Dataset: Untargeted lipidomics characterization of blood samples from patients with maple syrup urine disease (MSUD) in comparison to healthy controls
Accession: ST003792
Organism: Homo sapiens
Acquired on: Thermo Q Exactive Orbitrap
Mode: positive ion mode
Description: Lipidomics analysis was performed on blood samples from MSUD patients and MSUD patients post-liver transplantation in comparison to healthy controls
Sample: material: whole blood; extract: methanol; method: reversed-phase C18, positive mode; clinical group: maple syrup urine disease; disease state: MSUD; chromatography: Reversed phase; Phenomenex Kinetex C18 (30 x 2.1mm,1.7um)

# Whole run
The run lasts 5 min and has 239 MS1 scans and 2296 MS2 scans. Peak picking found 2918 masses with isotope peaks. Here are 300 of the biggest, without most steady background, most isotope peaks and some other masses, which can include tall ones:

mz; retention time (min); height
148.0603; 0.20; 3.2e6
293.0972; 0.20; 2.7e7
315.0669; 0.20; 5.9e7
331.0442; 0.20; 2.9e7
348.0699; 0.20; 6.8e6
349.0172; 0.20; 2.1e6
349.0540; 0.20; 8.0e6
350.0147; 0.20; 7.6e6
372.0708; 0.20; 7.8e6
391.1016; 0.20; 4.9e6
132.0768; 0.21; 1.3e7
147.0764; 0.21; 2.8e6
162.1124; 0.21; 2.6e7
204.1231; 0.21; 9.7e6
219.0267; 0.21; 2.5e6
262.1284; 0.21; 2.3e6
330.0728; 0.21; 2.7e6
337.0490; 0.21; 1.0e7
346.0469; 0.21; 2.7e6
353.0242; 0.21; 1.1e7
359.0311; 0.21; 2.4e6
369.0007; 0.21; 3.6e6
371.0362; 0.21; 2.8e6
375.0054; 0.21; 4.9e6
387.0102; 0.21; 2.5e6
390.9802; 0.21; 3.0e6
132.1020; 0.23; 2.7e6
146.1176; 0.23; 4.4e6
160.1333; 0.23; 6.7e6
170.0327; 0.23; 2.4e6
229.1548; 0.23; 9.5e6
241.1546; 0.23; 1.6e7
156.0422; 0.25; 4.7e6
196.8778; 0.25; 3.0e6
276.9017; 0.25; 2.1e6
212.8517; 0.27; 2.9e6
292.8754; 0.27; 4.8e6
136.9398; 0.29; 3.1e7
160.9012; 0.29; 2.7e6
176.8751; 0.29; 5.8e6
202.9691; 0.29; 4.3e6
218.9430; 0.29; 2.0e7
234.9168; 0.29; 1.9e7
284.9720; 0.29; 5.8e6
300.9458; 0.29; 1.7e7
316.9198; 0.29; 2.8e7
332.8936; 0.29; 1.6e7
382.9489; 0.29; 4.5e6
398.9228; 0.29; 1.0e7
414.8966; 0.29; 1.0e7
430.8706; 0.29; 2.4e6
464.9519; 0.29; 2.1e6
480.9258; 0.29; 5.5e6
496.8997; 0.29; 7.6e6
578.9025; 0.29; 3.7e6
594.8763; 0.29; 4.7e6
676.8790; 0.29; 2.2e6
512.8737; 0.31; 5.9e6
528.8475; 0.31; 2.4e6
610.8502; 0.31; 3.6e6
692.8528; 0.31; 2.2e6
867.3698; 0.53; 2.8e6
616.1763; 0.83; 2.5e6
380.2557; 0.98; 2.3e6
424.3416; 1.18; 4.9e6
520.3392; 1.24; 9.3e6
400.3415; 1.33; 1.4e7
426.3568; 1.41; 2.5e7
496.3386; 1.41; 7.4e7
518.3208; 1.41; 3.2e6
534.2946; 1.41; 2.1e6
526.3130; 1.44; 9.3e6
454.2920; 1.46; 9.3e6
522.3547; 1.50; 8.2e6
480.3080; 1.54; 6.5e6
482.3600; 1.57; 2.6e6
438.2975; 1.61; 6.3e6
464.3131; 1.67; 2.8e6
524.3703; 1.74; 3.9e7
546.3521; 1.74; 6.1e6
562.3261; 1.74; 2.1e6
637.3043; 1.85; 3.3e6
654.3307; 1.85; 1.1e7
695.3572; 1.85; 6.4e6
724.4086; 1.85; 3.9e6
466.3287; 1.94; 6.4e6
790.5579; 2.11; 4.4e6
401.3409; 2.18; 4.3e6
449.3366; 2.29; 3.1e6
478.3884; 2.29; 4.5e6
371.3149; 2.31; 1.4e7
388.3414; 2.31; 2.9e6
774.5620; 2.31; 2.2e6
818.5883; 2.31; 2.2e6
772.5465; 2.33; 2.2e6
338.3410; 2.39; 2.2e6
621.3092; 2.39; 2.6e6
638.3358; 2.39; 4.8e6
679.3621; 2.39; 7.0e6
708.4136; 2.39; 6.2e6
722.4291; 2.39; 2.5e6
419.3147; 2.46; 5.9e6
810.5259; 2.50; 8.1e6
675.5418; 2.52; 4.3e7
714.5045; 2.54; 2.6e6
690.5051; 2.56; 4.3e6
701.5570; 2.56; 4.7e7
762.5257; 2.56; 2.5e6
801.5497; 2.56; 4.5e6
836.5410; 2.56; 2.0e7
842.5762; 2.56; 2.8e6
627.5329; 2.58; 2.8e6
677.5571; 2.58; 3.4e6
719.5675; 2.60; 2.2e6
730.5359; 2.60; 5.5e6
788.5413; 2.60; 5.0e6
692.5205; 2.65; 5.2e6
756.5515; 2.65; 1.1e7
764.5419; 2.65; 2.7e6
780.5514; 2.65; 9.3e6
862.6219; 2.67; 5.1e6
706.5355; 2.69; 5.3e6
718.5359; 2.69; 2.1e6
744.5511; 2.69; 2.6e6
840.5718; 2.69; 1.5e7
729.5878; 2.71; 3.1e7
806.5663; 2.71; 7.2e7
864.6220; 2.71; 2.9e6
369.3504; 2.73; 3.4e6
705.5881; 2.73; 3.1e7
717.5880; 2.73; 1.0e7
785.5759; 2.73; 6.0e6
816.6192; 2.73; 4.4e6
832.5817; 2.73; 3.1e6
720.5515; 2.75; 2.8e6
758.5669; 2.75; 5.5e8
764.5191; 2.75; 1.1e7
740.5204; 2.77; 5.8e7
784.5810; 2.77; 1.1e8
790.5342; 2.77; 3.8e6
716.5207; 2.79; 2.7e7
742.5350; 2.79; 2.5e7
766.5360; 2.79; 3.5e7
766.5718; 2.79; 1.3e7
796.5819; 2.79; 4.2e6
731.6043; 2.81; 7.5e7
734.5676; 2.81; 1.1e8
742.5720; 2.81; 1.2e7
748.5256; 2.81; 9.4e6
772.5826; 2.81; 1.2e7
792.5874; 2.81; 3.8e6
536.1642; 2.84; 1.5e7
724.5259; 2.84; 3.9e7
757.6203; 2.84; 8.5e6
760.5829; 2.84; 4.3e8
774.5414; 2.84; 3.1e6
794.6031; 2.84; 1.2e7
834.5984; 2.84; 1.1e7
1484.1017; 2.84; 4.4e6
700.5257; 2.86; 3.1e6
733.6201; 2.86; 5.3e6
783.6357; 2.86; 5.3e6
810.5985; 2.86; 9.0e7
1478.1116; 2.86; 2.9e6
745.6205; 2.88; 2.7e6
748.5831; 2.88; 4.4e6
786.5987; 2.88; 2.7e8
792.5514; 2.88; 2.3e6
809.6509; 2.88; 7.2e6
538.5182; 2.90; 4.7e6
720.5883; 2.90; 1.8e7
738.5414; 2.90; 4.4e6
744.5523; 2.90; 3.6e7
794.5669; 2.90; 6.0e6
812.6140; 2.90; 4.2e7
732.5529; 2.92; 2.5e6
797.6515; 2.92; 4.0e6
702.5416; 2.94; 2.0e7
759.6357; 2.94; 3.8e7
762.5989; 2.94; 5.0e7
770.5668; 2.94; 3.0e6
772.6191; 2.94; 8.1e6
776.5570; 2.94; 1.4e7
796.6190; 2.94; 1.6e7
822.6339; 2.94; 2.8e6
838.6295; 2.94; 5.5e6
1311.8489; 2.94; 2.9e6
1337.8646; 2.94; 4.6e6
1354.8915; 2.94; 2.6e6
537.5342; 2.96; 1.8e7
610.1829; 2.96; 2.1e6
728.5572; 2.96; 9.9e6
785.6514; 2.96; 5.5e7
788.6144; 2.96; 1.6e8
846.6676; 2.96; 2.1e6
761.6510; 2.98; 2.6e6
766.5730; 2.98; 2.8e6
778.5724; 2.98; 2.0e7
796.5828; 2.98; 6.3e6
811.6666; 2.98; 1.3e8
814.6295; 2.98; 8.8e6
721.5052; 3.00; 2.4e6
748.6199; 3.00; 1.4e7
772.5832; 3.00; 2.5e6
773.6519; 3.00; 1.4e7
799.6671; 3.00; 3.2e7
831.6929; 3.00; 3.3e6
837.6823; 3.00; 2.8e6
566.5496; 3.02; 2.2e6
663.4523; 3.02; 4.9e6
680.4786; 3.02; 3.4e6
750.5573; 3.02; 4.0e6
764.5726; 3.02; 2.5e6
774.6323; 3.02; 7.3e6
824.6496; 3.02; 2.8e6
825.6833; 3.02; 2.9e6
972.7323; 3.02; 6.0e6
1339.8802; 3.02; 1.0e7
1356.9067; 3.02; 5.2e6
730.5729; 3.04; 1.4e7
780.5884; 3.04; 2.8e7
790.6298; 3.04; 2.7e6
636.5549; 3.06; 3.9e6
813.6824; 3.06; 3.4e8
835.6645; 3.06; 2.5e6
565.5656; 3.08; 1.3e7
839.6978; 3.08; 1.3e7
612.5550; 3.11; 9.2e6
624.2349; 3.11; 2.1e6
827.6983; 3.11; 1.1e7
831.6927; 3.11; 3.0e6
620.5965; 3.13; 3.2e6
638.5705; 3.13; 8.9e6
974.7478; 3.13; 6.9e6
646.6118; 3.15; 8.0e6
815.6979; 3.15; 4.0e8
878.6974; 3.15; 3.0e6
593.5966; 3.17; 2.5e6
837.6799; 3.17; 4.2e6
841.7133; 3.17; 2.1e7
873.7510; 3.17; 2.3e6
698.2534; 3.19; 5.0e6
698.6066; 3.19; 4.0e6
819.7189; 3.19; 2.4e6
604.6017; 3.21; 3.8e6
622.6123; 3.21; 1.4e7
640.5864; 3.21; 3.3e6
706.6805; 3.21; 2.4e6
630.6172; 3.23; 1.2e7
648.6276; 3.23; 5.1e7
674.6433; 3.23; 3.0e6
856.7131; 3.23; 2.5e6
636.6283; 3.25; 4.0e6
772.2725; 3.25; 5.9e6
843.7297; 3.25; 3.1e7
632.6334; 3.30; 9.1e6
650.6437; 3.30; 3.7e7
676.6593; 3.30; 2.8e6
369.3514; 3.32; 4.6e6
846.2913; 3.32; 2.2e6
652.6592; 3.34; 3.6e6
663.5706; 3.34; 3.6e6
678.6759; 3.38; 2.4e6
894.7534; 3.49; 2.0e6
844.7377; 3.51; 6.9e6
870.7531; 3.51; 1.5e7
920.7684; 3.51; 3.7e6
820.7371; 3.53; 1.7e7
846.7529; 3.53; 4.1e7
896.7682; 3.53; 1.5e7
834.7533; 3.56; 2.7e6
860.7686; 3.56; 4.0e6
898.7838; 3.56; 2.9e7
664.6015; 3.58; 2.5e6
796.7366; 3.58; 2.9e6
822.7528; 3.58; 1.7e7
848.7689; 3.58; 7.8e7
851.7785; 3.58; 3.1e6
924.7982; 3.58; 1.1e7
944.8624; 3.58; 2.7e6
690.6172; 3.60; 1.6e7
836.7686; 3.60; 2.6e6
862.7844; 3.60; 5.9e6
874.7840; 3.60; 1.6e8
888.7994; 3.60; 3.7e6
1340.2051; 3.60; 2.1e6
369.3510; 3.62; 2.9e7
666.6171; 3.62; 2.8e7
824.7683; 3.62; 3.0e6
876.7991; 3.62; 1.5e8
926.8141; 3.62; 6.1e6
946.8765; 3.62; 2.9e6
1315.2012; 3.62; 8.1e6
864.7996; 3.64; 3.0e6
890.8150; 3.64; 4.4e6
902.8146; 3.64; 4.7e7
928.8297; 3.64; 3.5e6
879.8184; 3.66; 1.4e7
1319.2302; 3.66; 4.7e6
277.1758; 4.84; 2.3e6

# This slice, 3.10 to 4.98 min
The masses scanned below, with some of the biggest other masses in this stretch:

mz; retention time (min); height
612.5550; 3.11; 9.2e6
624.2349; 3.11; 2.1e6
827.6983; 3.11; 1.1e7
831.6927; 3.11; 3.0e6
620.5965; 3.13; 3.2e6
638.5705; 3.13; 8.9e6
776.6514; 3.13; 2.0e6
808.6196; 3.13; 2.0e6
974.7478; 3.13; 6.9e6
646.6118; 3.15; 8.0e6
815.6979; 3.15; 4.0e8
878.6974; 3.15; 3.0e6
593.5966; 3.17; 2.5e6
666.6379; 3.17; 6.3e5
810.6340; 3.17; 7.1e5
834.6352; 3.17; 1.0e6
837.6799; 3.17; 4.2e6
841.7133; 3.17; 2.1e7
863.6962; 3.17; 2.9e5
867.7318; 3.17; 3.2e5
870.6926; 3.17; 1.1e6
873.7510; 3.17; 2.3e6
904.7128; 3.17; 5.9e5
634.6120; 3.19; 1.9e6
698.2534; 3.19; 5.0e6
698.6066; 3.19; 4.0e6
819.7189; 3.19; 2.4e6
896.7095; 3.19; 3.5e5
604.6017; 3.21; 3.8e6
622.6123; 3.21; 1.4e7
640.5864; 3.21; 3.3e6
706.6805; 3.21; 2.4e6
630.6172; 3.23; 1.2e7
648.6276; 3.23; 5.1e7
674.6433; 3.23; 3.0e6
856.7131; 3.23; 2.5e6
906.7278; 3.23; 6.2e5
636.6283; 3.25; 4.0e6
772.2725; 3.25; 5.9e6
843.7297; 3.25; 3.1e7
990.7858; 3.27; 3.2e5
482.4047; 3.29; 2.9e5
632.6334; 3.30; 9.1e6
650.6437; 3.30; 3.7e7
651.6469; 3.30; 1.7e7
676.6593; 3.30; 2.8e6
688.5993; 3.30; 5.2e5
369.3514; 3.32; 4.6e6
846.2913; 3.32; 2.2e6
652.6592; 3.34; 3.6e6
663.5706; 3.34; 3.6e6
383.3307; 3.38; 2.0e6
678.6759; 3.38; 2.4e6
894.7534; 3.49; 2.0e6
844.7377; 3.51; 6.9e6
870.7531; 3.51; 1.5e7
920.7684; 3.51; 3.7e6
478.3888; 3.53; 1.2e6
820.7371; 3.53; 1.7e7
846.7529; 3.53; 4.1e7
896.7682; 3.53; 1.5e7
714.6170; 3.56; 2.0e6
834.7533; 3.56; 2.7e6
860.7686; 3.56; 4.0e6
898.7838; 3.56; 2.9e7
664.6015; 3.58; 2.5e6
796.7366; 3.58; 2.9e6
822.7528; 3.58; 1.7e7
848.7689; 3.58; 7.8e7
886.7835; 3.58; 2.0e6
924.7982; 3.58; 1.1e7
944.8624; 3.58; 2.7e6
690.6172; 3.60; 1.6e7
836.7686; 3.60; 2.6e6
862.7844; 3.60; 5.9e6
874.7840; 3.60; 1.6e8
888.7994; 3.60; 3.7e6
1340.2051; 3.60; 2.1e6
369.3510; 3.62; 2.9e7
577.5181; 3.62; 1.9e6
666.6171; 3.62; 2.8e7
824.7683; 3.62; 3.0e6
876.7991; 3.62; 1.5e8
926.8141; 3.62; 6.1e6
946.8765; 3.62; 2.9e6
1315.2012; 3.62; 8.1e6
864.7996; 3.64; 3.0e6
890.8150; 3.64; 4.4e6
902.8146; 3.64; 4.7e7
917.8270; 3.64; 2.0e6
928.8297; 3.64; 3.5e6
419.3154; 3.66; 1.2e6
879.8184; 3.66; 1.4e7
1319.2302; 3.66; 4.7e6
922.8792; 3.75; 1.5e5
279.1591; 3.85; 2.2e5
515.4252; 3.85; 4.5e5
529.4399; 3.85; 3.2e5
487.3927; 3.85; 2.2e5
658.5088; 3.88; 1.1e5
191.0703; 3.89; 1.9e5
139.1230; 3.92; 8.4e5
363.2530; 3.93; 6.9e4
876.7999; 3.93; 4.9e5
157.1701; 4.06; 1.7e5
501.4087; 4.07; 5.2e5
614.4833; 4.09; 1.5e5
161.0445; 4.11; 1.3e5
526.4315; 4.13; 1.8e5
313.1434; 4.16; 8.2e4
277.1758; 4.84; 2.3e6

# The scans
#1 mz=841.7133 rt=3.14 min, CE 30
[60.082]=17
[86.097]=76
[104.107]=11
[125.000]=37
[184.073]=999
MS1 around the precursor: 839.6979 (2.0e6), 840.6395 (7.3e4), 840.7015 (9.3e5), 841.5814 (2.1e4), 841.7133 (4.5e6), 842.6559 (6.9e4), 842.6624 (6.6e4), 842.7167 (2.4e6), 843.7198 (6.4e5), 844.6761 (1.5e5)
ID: sphingomyelin; SM 44:2;O2; C49H97N2O6P; [M+H]+. Sum composition; the individual chains are not resolved.
Peak assignments:
- m/z 86.097 C5H12N+
- m/z 184.073 C5H15NO4P+

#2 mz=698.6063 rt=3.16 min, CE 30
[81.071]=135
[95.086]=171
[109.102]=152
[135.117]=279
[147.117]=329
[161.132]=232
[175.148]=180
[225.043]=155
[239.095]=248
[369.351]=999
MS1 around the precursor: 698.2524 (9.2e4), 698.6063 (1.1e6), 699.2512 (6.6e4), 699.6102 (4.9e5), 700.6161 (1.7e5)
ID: Likely formula C45H76O4 ([M+NH4]+, ion C45H80NO4+).
Peak assignments:
- m/z 81.071 C6H9+
- m/z 95.086 C7H11+
- m/z 109.102 C8H13+
- m/z 135.117 C10H15+
- m/z 147.117 C11H15+
- m/z 161.132 C12H17+
- m/z 175.148 C13H19+

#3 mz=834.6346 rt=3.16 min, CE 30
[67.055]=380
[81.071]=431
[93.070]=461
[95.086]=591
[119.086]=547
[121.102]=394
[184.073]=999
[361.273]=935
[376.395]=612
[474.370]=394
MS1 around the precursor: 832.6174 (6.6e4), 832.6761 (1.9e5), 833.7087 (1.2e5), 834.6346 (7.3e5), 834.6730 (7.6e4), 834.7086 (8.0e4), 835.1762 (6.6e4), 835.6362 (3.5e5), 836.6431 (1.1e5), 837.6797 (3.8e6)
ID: Composition C49H89NO7P+; not identified further. Likely class: Glycerophospholipids.
Peak assignments:
- m/z 67.055 C5H7+
- m/z 81.071 C6H9+
- m/z 93.070 C7H9+
- m/z 95.086 C7H11+
- m/z 119.086 C9H11+
- m/z 121.102 C9H13+
- m/z 184.073 C5H15NO4P+
- m/z 376.395 C26H50N+

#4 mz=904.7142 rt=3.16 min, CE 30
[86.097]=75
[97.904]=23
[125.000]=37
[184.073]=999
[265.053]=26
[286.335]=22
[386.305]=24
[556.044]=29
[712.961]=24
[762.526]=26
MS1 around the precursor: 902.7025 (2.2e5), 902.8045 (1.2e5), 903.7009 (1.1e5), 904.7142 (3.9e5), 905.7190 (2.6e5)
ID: Likely formula C54H98NO7P ([M+H]+, ion C54H99NO7P+).
Peak assignments:
- m/z 86.097 C5H12N+
- m/z 184.073 C5H15NO4P+

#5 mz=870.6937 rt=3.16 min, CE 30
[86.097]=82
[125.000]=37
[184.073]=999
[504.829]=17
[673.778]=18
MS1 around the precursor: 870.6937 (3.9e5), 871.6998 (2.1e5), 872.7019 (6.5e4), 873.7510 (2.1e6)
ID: Fragments are those of a phosphatidylcholine. Mass fits PC 42:2, C50H96NO8P, as [M+H]+. Sum composition; the individual chains are not resolved.
Peak assignments:
- m/z 86.097 C5H12N+
- m/z 184.073 C5H15NO4P+

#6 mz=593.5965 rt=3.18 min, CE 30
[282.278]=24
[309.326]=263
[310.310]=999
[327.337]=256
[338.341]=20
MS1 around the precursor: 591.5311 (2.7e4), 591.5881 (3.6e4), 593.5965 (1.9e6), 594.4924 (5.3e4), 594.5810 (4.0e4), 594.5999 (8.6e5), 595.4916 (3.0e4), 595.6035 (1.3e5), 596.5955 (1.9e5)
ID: Likely CCCCCCCCCCCCCCCCCC(=O)NCCNC(=O)CCCCCCCCCCCCCCCCC or a close isomer (C38H76N2O2, [M+H]+). Likely class: Fatty Acyls.
Peak assignments:
- m/z 309.326 C20H41N2+
- m/z 310.310 C20H40NO+
- m/z 327.337 C20H43N2O+

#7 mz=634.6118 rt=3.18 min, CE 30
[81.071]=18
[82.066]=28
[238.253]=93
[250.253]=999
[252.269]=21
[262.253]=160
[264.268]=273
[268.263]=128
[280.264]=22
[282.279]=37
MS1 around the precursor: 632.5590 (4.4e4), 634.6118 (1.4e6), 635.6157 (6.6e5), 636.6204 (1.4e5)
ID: Likely formula C41H79NO3 ([M+H]+, ion C41H80NO3+). Likely class: Sphingolipids.
Peak assignments:
- m/z 238.253 C16H32N+
- m/z 250.253 C17H32N+
- m/z 264.268 C18H34N+
- m/z 268.263 C17H34NO+

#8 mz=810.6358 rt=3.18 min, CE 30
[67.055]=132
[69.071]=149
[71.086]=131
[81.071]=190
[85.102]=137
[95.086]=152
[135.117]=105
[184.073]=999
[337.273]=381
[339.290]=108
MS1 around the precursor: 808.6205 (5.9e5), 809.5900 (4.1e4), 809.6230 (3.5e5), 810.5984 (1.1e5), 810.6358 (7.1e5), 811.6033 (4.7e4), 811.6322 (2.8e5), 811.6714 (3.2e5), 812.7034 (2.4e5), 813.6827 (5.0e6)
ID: Composition C47H89NO7P+; not identified further. Likely class: Glycerophospholipids.
Peak assignments:
- m/z 67.055 C5H7+
- m/z 69.071 C5H9+
- m/z 71.086 C5H11+
- m/z 81.071 C6H9+
- m/z 85.102 C6H13+
- m/z 95.086 C7H11+
- m/z 135.117 C10H15+
- m/z 184.073 C5H15NO4P+
- m/z 339.290 C21H39O3+

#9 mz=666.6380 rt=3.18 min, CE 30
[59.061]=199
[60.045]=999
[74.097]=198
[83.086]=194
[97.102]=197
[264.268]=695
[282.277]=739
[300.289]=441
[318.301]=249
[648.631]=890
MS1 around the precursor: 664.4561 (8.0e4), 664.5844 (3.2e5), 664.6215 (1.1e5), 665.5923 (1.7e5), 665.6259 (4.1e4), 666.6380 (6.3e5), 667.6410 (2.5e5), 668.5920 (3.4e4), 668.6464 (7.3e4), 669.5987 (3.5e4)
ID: A weak lead: Cer 42:1;O3, C42H83NO4, [M+H]+.
Peak assignments:
- m/z 60.045 C2H6NO+
- m/z 74.097 C4H12N+
- m/z 83.086 C6H11+
- m/z 97.102 C7H13+
- m/z 264.268 C18H34N+
- m/z 318.301 C18H40NO3+
- m/z 648.631 C42H82NO3+ (loss of H2O)

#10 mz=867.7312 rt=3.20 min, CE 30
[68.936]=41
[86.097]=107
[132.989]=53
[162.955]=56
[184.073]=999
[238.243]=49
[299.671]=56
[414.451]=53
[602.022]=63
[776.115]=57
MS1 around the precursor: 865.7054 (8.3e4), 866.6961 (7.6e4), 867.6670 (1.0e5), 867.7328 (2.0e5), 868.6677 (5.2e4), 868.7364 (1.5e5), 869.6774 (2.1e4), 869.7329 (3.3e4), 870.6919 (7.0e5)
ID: Fragments are those of a sphingomyelin. Mass fits SM 46:3;O2, C51H99N2O6P, as [M+H]+.
Peak assignments:
- m/z 86.097 C5H12N+
- m/z 162.955 C2N2O5P+
- m/z 184.073 C5H15NO4P+

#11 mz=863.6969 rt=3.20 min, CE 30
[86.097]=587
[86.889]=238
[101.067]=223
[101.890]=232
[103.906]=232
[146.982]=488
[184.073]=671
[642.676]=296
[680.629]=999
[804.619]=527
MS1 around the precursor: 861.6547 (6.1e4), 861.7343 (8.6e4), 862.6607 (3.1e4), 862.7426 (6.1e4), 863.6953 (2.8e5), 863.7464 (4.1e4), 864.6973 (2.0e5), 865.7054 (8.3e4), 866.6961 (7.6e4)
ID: Elutes with scan 1, and the two masses fit one molecule, C49H97N2O6P, as [M+H]+ there and [M+Na]+ here. The ion is then C49H97N2NaO6P+.
Peak assignments:
- m/z 86.097 C5H12N+
- m/z 146.982 C2H5NaO4P+

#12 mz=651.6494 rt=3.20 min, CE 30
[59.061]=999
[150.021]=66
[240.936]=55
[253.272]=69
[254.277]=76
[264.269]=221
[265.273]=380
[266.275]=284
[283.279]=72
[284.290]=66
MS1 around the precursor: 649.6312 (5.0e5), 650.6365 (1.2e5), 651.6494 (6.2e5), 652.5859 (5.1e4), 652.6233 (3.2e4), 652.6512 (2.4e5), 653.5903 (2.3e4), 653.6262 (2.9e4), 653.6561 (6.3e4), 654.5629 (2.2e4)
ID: Best ion formula, uncertain: C42H84NO3+. What was isolated is the M+1 isotope of that ion.

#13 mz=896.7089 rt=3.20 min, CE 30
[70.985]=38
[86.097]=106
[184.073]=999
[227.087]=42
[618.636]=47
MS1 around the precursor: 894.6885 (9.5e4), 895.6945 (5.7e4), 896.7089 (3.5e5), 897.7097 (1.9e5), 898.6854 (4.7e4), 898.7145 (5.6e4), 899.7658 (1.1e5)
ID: [M+H]+ of PC 44:3, C52H98NO8P (rule-based lipid annotation).
Peak assignments:
- m/z 86.097 C5H12N+
- m/z 184.073 C5H15NO4P+
- m/z 227.087 C18H11+

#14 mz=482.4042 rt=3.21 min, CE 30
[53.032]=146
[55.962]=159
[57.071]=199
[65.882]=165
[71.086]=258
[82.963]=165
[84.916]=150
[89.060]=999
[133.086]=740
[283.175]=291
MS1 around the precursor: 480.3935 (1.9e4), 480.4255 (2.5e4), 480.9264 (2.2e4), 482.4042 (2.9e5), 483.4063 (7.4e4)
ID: Likely formula C25H52O7 ([M+NH4]+, ion C25H56NO7+). Likely class: Organooxygen compounds.
Peak assignments:
- m/z 57.071 C4H9+
- m/z 71.086 C5H11+

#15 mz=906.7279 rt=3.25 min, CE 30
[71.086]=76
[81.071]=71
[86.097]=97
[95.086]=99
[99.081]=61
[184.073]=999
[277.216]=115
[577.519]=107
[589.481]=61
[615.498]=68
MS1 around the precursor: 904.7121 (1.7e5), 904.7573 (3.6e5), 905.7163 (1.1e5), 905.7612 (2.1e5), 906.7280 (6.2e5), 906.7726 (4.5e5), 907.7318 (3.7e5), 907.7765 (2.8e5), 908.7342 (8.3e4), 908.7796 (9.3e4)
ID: Unknown.

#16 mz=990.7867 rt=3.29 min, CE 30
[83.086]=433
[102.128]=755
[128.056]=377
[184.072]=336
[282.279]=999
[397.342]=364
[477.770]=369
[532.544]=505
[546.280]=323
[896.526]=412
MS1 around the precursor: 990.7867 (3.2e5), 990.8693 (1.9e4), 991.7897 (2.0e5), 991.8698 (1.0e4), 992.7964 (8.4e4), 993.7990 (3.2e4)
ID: Best ion formula, uncertain: C59H109NO8P+.
Peak assignments:
- m/z 83.086 C6H11+
- m/z 102.128 C6H16N+
- m/z 282.279 C18H36NO+

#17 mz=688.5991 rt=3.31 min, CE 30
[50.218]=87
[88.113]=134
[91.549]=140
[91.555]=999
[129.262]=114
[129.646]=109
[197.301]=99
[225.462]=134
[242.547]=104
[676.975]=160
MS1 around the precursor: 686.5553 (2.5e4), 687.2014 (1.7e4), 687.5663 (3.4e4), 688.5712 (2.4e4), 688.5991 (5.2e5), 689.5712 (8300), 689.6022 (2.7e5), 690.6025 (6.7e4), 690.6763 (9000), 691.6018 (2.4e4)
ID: Composition C42H83KNO3+; not identified further. This ion alone may not settle the call. Much of the strong signal is not assigned to this ion.

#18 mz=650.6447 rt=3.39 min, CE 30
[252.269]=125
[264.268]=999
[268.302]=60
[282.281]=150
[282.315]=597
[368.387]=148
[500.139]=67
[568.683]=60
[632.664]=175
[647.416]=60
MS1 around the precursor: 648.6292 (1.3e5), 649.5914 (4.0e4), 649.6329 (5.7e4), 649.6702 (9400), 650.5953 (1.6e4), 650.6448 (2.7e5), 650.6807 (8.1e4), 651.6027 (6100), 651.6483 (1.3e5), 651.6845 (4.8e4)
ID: ceramide; Cer 18:1;O2/24:0; C42H83NO3; [M+H]+. Double-bond positions are not determined.
Peak assignments:
- m/z 252.269 C17H34N+
- m/z 264.268 C18H34N+
- m/z 268.302 C18H38N+
- m/z 282.281 C18H36NO+
- m/z 282.315 C19H40N+

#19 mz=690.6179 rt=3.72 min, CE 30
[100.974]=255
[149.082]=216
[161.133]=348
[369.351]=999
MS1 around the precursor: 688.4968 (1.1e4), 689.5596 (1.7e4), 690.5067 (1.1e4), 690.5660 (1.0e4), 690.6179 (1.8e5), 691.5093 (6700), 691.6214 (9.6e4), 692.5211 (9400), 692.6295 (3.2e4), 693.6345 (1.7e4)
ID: Probably CE 20:4, C47H76O2, as [M+NH4]+.
Peak assignments:
- m/z 161.133 C12H17+
- m/z 369.351 C27H45+

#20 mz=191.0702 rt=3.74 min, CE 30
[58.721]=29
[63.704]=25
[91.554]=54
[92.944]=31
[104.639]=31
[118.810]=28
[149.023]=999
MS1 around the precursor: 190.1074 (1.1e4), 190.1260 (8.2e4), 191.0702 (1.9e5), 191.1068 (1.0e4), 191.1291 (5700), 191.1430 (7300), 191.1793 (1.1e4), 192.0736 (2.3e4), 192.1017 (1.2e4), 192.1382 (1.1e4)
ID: Best ion formula, uncertain: C11H11O3+. A better scan would help confirm this.
Peak assignments:
- m/z 149.023 C8H5O3+ (loss of C3H6)

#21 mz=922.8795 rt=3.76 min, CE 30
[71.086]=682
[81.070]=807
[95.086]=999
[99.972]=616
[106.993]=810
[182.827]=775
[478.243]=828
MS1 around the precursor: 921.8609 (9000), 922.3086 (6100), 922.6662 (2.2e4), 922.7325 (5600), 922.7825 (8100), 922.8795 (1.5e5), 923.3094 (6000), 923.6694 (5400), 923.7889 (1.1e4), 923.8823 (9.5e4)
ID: Likely formula C58H112O6 ([M+NH4]+, ion C58H116NO6+). Much of the strong signal is not assigned to this ion.

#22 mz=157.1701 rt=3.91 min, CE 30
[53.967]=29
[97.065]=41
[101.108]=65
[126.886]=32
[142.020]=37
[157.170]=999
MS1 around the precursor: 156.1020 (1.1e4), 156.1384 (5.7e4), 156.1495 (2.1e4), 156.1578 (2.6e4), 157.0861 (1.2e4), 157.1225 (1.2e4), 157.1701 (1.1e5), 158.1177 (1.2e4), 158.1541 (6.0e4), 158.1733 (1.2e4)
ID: Best ion formula, uncertain: C9H21N2+.

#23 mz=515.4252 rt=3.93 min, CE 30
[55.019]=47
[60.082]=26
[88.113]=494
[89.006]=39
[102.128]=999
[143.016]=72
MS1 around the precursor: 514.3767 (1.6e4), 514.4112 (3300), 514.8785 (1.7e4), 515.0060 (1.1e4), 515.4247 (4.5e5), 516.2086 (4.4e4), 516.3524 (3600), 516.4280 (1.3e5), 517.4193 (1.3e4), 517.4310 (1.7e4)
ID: Candidate ion formulas, none certain: C29H59N2O3S+ 0.13.

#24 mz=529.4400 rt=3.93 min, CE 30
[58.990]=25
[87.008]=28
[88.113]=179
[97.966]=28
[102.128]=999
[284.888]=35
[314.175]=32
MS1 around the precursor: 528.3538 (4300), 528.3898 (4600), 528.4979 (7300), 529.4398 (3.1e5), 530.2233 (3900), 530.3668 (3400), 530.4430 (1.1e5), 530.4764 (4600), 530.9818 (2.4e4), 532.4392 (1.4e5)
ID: Candidate ion formulas, none certain: C30H61N2O3S+ 0.15.

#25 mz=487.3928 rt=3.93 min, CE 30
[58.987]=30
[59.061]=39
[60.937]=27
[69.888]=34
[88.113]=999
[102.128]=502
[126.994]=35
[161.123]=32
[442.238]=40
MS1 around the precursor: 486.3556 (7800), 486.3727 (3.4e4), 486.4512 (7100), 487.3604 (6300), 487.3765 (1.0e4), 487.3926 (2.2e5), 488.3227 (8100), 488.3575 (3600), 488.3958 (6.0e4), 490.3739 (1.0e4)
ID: Candidate ion formulas, none certain: C27H55N2O3S+ 0.16.

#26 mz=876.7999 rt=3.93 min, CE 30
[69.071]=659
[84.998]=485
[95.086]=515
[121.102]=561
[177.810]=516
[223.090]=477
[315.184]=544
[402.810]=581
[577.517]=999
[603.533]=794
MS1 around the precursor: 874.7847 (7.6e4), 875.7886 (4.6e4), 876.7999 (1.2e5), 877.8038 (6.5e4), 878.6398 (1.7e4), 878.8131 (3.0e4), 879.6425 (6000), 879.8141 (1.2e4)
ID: Composition C55H106NO6+; not identified further.

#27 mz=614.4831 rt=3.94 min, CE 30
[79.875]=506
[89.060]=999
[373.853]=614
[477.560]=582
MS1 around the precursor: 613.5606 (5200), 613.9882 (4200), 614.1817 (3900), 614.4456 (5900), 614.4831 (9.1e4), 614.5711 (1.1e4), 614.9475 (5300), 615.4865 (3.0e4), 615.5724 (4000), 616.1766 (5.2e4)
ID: Best ion formula, uncertain: C31H68NO10+. Much of the strong signal is not assigned to this ion.

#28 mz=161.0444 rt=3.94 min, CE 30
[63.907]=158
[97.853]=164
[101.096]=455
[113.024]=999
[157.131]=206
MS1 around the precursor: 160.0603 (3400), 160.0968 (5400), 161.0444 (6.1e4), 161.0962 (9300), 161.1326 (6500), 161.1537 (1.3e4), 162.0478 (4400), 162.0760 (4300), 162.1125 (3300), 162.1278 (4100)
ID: Best ion formula, uncertain: C6H9O5+.
Peak assignments:
- m/z 113.024 C5H5O3+ (loss of CH4O2)

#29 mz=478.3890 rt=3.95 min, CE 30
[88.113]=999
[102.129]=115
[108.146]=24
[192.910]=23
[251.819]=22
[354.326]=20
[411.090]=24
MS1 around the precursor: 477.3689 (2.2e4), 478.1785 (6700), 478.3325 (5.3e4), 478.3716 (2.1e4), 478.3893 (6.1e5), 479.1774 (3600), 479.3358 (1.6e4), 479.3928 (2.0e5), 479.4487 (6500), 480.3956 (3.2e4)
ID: Best ion formula, uncertain: C29H52NO4+. Likely class: Steroids and steroid derivatives.
Peak assignments:
- m/z 88.113 C5H14N+
- m/z 102.129 C6H16N+

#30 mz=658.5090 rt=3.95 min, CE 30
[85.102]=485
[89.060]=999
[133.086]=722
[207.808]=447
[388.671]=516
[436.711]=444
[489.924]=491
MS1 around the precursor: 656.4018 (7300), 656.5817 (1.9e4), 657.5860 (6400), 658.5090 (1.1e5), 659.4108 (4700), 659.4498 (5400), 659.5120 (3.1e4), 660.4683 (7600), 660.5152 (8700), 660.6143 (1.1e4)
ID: Likely formula C33H68O11 ([M+NH4]+, ion C33H72NO11+).
Structure candidates for C33H68O11 [M+NH4]+, most likely first:
- 0.22 C13-Alcohol-10-ethoxylate, CCCCCCCCCCCCCOCCOCCOCCOCCOCCOCCOCCOCCOCCOCCO
- 0.04 CCCCCCCOCCOCCOCCOCCOCCOCCOCCOCCOCCOCCOCCCCCC
- 0.03 CCCCCCCOCCOCCOCCOCCOCC(O)COCCOCCOCCOCCOCCCCCCC
- 0.71 none of these
Peak assignments:
- m/z 85.102 C6H13+
- m/z 89.060 C4H9O2+
- m/z 133.086 C6H13O3+

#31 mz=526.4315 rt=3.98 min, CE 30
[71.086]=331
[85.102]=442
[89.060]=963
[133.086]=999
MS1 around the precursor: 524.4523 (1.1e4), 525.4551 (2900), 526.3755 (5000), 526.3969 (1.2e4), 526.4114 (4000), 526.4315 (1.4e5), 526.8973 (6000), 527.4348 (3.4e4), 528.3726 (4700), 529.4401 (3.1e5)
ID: [M+NH4]+ of C27H56O8; a weak lead is CCCCCCCCCCCCCOCCOCCOCCOCCOCCOCCOCCO or something close to it. Likely class: Organooxygen compounds. A better scan would help confirm this.
Peak assignments:
- m/z 71.086 C5H11+
- m/z 85.102 C6H13+

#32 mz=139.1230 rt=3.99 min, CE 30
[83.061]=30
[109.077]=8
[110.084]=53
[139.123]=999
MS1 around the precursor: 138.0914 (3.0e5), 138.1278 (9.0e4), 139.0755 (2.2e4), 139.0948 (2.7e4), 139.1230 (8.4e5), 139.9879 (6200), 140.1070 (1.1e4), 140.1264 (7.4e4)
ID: Likely formula C8H14N2 ([M+H]+, ion C8H15N2+).
Peak assignments:
- m/z 83.061 C4H7N2+ (loss of C4H8)
- m/z 109.077 C6H9N2+ (loss of C2H6)
- m/z 139.123 C8H15N2+ precursor

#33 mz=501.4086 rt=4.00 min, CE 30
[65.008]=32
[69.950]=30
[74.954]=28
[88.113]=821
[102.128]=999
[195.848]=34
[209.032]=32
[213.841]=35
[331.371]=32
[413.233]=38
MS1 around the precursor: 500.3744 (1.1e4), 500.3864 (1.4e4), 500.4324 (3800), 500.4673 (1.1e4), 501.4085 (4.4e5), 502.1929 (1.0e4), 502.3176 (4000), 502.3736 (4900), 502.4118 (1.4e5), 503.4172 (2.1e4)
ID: Not annotated.

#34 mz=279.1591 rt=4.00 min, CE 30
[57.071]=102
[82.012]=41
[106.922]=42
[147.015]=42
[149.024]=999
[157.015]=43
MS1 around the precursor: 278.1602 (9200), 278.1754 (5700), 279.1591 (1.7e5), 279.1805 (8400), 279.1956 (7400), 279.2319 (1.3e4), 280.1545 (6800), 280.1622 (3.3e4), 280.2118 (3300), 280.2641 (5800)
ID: Likely formula C16H22O4 ([M+H]+, ion C16H23O4+). Likely class: Benzene and substituted derivatives.
Peak assignments:
- m/z 57.071 C4H9+
- m/z 149.024 C8H5O3+ (loss of C8H18O)

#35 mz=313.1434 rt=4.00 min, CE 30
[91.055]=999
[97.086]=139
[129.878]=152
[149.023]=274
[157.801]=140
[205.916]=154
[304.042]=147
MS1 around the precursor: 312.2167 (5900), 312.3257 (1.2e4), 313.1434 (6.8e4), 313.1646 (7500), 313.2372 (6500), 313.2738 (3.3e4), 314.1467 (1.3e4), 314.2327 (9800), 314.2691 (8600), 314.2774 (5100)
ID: [M+H]+ of C19H20O4; a weak lead is Benzyl butyl phthalate, CCCCOC(=O)c1ccccc1C(=O)OCc1ccccc1 or something close to it.

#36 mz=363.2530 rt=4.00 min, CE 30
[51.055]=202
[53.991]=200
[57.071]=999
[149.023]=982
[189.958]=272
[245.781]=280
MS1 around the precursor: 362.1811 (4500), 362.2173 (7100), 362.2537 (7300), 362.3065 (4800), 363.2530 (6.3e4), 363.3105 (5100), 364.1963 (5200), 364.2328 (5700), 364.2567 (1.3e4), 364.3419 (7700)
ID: Best ion formula, uncertain: C22H35O4+. Likely class: Benzene and substituted derivatives.
Structure candidates for C22H34O4 [M+H]+, most likely first:
- 0.22 Diisoheptyl phthalate, CC(C)CCCCOC(=O)c1ccccc1C(=O)OCCCCC(C)C
- 0.14 Diheptyl phthalate, CCCCCCCOC(=O)c1ccccc1C(=O)OCCCCCCC
- 0.03 Butyl decyl phthalate, CCCCCCCCCCOC(=O)c1ccccc1C(=O)OCCCC
- 0.61 none of these
Peak assignments:
- m/z 57.071 C4H9+
- m/z 149.023 C8H5O3+

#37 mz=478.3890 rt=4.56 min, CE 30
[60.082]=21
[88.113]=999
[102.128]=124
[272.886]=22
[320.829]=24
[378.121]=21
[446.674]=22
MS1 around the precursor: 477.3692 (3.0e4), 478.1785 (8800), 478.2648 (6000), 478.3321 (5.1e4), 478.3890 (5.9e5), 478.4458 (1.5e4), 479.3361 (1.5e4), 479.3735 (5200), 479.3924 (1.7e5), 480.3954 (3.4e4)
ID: Best ion formula, uncertain: C29H52NO4+. Likely class: Steroids and steroid derivatives.
Peak assignments:
- m/z 88.113 C5H14N+
- m/z 102.128 C6H16N+

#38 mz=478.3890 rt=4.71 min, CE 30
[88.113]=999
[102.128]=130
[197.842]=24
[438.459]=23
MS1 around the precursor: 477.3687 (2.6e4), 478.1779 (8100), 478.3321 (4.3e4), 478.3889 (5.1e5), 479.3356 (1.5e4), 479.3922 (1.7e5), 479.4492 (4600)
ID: Best ion formula, uncertain: C29H52NO4+. Likely class: Steroids and steroid derivatives.
Peak assignments:
- m/z 88.113 C5H14N+
- m/z 102.128 C6H16N+

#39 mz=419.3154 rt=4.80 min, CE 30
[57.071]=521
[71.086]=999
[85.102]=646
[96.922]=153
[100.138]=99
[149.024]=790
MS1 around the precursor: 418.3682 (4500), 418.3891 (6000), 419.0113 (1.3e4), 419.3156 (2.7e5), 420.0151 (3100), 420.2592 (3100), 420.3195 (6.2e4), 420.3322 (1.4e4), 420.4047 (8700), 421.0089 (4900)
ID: Candidate ion formulas, none certain: C26H43O4+ 0.90. The first would be C26H42O4 as [M+H]+. Assuming C26H43O4+: fragment formulas: 149.024 C8H5O3+, 85.102 C6H13+, 71.086 C5H11+, 57.071 C4H9+.

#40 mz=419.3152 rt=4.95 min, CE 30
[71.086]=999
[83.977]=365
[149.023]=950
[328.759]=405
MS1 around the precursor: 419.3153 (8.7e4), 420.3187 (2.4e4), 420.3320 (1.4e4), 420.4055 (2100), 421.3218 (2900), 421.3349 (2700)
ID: [M+H]+ of C26H42O4; a weak lead is Diisononyl phthalate, CC(C)CCCCCCOC(=O)c1ccccc1C(=O)OCCCCCCC(C)C or something close to it. Likely class: Benzene and substituted derivatives.
Structure candidates for C26H42O4 [M+H]+, most likely first:
- 0.34 Diisononyl phthalate, CC(C)CCCCCCOC(=O)c1ccccc1C(=O)OCCCCCCC(C)C
- 0.05 Octyl decyl phthalate, CCCCCCCCCCOC(=O)c1ccccc1C(=O)OCCCCCCCC
- 0.05 Dinonyl phthalate, CCCCCCCCCOC(=O)c1ccccc1C(=O)OCCCCCCCCC
- 0.05 bis(4,5-dimethylheptyl) benzene-1,2-dicarboxylate, CCC(C)C(C)CCCOC(=O)c1ccccc1C(=O)OCCCC(C)C(C)CC
- 0.51 none of these
Peak assignments:
- m/z 71.086 C5H11+
- m/z 149.023 C8H5O3+

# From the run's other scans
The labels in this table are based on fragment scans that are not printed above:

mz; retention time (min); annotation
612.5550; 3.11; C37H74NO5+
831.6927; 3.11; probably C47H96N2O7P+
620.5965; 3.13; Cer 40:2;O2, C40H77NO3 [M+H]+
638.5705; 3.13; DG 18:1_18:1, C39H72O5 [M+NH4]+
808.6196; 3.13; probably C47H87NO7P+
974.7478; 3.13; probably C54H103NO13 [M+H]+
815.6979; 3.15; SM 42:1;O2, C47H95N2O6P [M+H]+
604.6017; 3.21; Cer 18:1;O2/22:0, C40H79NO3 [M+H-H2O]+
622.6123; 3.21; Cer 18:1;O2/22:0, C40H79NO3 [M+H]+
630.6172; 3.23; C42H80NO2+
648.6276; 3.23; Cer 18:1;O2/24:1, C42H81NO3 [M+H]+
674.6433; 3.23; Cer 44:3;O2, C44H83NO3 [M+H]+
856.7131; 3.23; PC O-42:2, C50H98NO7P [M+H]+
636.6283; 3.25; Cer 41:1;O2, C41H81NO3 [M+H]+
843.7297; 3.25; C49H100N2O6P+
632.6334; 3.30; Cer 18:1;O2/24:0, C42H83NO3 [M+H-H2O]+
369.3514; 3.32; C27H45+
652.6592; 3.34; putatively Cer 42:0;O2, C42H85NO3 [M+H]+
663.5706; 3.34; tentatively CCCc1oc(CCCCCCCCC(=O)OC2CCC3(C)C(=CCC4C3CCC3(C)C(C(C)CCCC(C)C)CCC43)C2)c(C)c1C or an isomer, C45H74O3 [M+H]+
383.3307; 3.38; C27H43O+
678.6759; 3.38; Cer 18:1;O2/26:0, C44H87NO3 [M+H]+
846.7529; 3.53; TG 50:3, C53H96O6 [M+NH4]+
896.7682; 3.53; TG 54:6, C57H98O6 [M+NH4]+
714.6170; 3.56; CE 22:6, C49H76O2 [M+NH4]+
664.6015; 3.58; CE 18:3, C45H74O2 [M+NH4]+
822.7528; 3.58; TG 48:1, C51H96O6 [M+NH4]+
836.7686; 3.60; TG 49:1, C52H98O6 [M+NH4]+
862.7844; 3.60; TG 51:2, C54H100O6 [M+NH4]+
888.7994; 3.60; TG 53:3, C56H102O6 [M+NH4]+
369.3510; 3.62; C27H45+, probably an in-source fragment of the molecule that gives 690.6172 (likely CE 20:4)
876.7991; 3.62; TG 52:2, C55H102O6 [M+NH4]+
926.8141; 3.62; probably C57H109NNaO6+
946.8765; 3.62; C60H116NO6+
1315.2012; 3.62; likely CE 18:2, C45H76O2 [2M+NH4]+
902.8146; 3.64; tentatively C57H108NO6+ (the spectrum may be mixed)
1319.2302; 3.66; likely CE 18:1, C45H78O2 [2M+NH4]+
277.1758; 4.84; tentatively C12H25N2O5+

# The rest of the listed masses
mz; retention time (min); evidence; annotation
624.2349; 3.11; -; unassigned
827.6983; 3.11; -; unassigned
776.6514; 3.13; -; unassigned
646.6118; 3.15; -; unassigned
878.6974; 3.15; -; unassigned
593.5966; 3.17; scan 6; likely CCCCCCCCCCCCCCCCCC(=O)NCCNC(=O)CCCCCCCCCCCCCCCCC or an isomer, C38H76N2O2 [M+H]+, usually a lab contaminant
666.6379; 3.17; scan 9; tentatively Cer 42:1;O3, C42H83NO4 [M+H]+
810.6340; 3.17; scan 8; C47H89NO7P+
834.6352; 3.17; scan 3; C49H89NO7P+
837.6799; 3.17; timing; probably [M+Na]+ of the molecule that gives 815.6979 (SM 42:1;O2)
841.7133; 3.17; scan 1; SM 44:2;O2, C49H97N2O6P [M+H]+
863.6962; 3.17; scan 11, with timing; probably [M+Na]+ of the molecule that gives 841.7133 (SM 44:2;O2)
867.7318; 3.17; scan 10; SM 46:3;O2, C51H99N2O6P [M+H]+
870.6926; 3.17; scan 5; PC 42:2, C50H96NO8P [M+H]+
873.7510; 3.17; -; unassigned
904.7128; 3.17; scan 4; probably C54H98NO7P [M+H]+
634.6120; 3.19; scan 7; probably C41H79NO3 [M+H]+
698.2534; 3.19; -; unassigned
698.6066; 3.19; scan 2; probably C45H76O4 [M+NH4]+
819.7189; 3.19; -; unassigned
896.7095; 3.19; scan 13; PC 44:3, C52H98NO8P [M+H]+
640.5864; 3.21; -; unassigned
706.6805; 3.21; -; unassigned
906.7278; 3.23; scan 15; unassigned
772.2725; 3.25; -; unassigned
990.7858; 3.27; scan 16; tentatively C59H109NO8P+
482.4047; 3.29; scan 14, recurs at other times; probably C25H52O7 [M+NH4]+ (perhaps background, or a peak's tail)
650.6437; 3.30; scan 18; Cer 18:1;O2/24:0, C42H83NO3 [M+H]+
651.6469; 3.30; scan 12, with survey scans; probably an isotope peak of 650.6437
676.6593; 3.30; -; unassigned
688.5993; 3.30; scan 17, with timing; probably [M+K]+ of the molecule that gives 650.6437 (Cer 18:1;O2/24:0)
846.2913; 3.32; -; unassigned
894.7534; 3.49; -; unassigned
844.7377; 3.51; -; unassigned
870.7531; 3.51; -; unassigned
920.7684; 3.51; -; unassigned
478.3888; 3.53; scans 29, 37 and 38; tentatively C29H52NO4+
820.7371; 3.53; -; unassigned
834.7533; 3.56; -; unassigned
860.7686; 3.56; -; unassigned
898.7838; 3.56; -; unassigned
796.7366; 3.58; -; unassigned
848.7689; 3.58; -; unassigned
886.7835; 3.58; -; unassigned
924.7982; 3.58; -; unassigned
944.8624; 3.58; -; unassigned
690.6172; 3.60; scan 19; likely CE 20:4, C47H76O2 [M+NH4]+
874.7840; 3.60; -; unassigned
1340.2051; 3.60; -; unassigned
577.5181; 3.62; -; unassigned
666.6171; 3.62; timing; probably [M+NH4]+ of the molecule that gives 1315.2012 (likely CE 18:2)
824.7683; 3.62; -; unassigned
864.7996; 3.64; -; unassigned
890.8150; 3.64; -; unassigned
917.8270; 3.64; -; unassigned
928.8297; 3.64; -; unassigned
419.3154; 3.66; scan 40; tentatively Diisononyl phthalate or an isomer, C26H42O4 [M+H]+, usually a lab contaminant
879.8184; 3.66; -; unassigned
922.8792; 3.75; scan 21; probably C58H112O6 [M+NH4]+ (the spectrum may be mixed)
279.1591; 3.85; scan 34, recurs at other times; probably C16H22O4 [M+H]+ (perhaps background, or a peak's tail)
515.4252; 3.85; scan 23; unassigned
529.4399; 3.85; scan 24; unassigned
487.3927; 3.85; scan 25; unassigned
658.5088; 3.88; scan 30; probably C33H68O11 [M+NH4]+
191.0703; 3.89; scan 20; tentatively C11H11O3+
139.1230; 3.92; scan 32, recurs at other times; probably C8H14N2 [M+H]+ (perhaps background, or a peak's tail)
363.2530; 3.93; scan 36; tentatively C22H35O4+
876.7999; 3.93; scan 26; probably C55H106NO6+
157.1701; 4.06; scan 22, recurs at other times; tentatively C9H21N2+ (perhaps background, or a peak's tail)
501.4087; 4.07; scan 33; unassigned
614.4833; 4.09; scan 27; tentatively C31H68NO10+ (the spectrum may be mixed)
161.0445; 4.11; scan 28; tentatively C6H9O5+
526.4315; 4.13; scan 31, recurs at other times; tentatively CCCCCCCCCCCCCOCCOCCOCCOCCOCCOCCOCCO or an isomer, C27H56O8 [M+NH4]+, usually a lab contaminant (perhaps background, or a peak's tail)
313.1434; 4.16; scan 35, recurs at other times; tentatively Benzyl butyl phthalate or an isomer, C19H20O4 [M+H]+, usually a lab contaminant (perhaps background, or a peak's tail)

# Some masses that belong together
- At 3.15 min, 2 masses probably come from one molecule, SM 42:1;O2 (C47H95N2O6P): 815.6979 [M+H]+ and 837.6799 [M+Na]+.
- At 3.17 min, 2 masses probably come from one molecule, SM 44:2;O2 (C49H97N2O6P): 841.7133 [M+H]+ and 863.6962 [M+Na]+.
- At 3.30 min, 2 masses probably come from one molecule, Cer 18:1;O2/24:0 (C42H83NO3): 650.6437 [M+H]+ and 688.5993 [M+K]+.
- At 3.60 min, 2 masses probably come from one molecule, likely CE 20:4 (C47H76O2): 690.6172 [M+NH4]+ and 369.3510 fragment.
- At 3.62 min, 2 masses probably come from one molecule, likely CE 18:2 (C45H76O2): 1315.2012 [2M+NH4]+ and 666.6171 [M+NH4]+.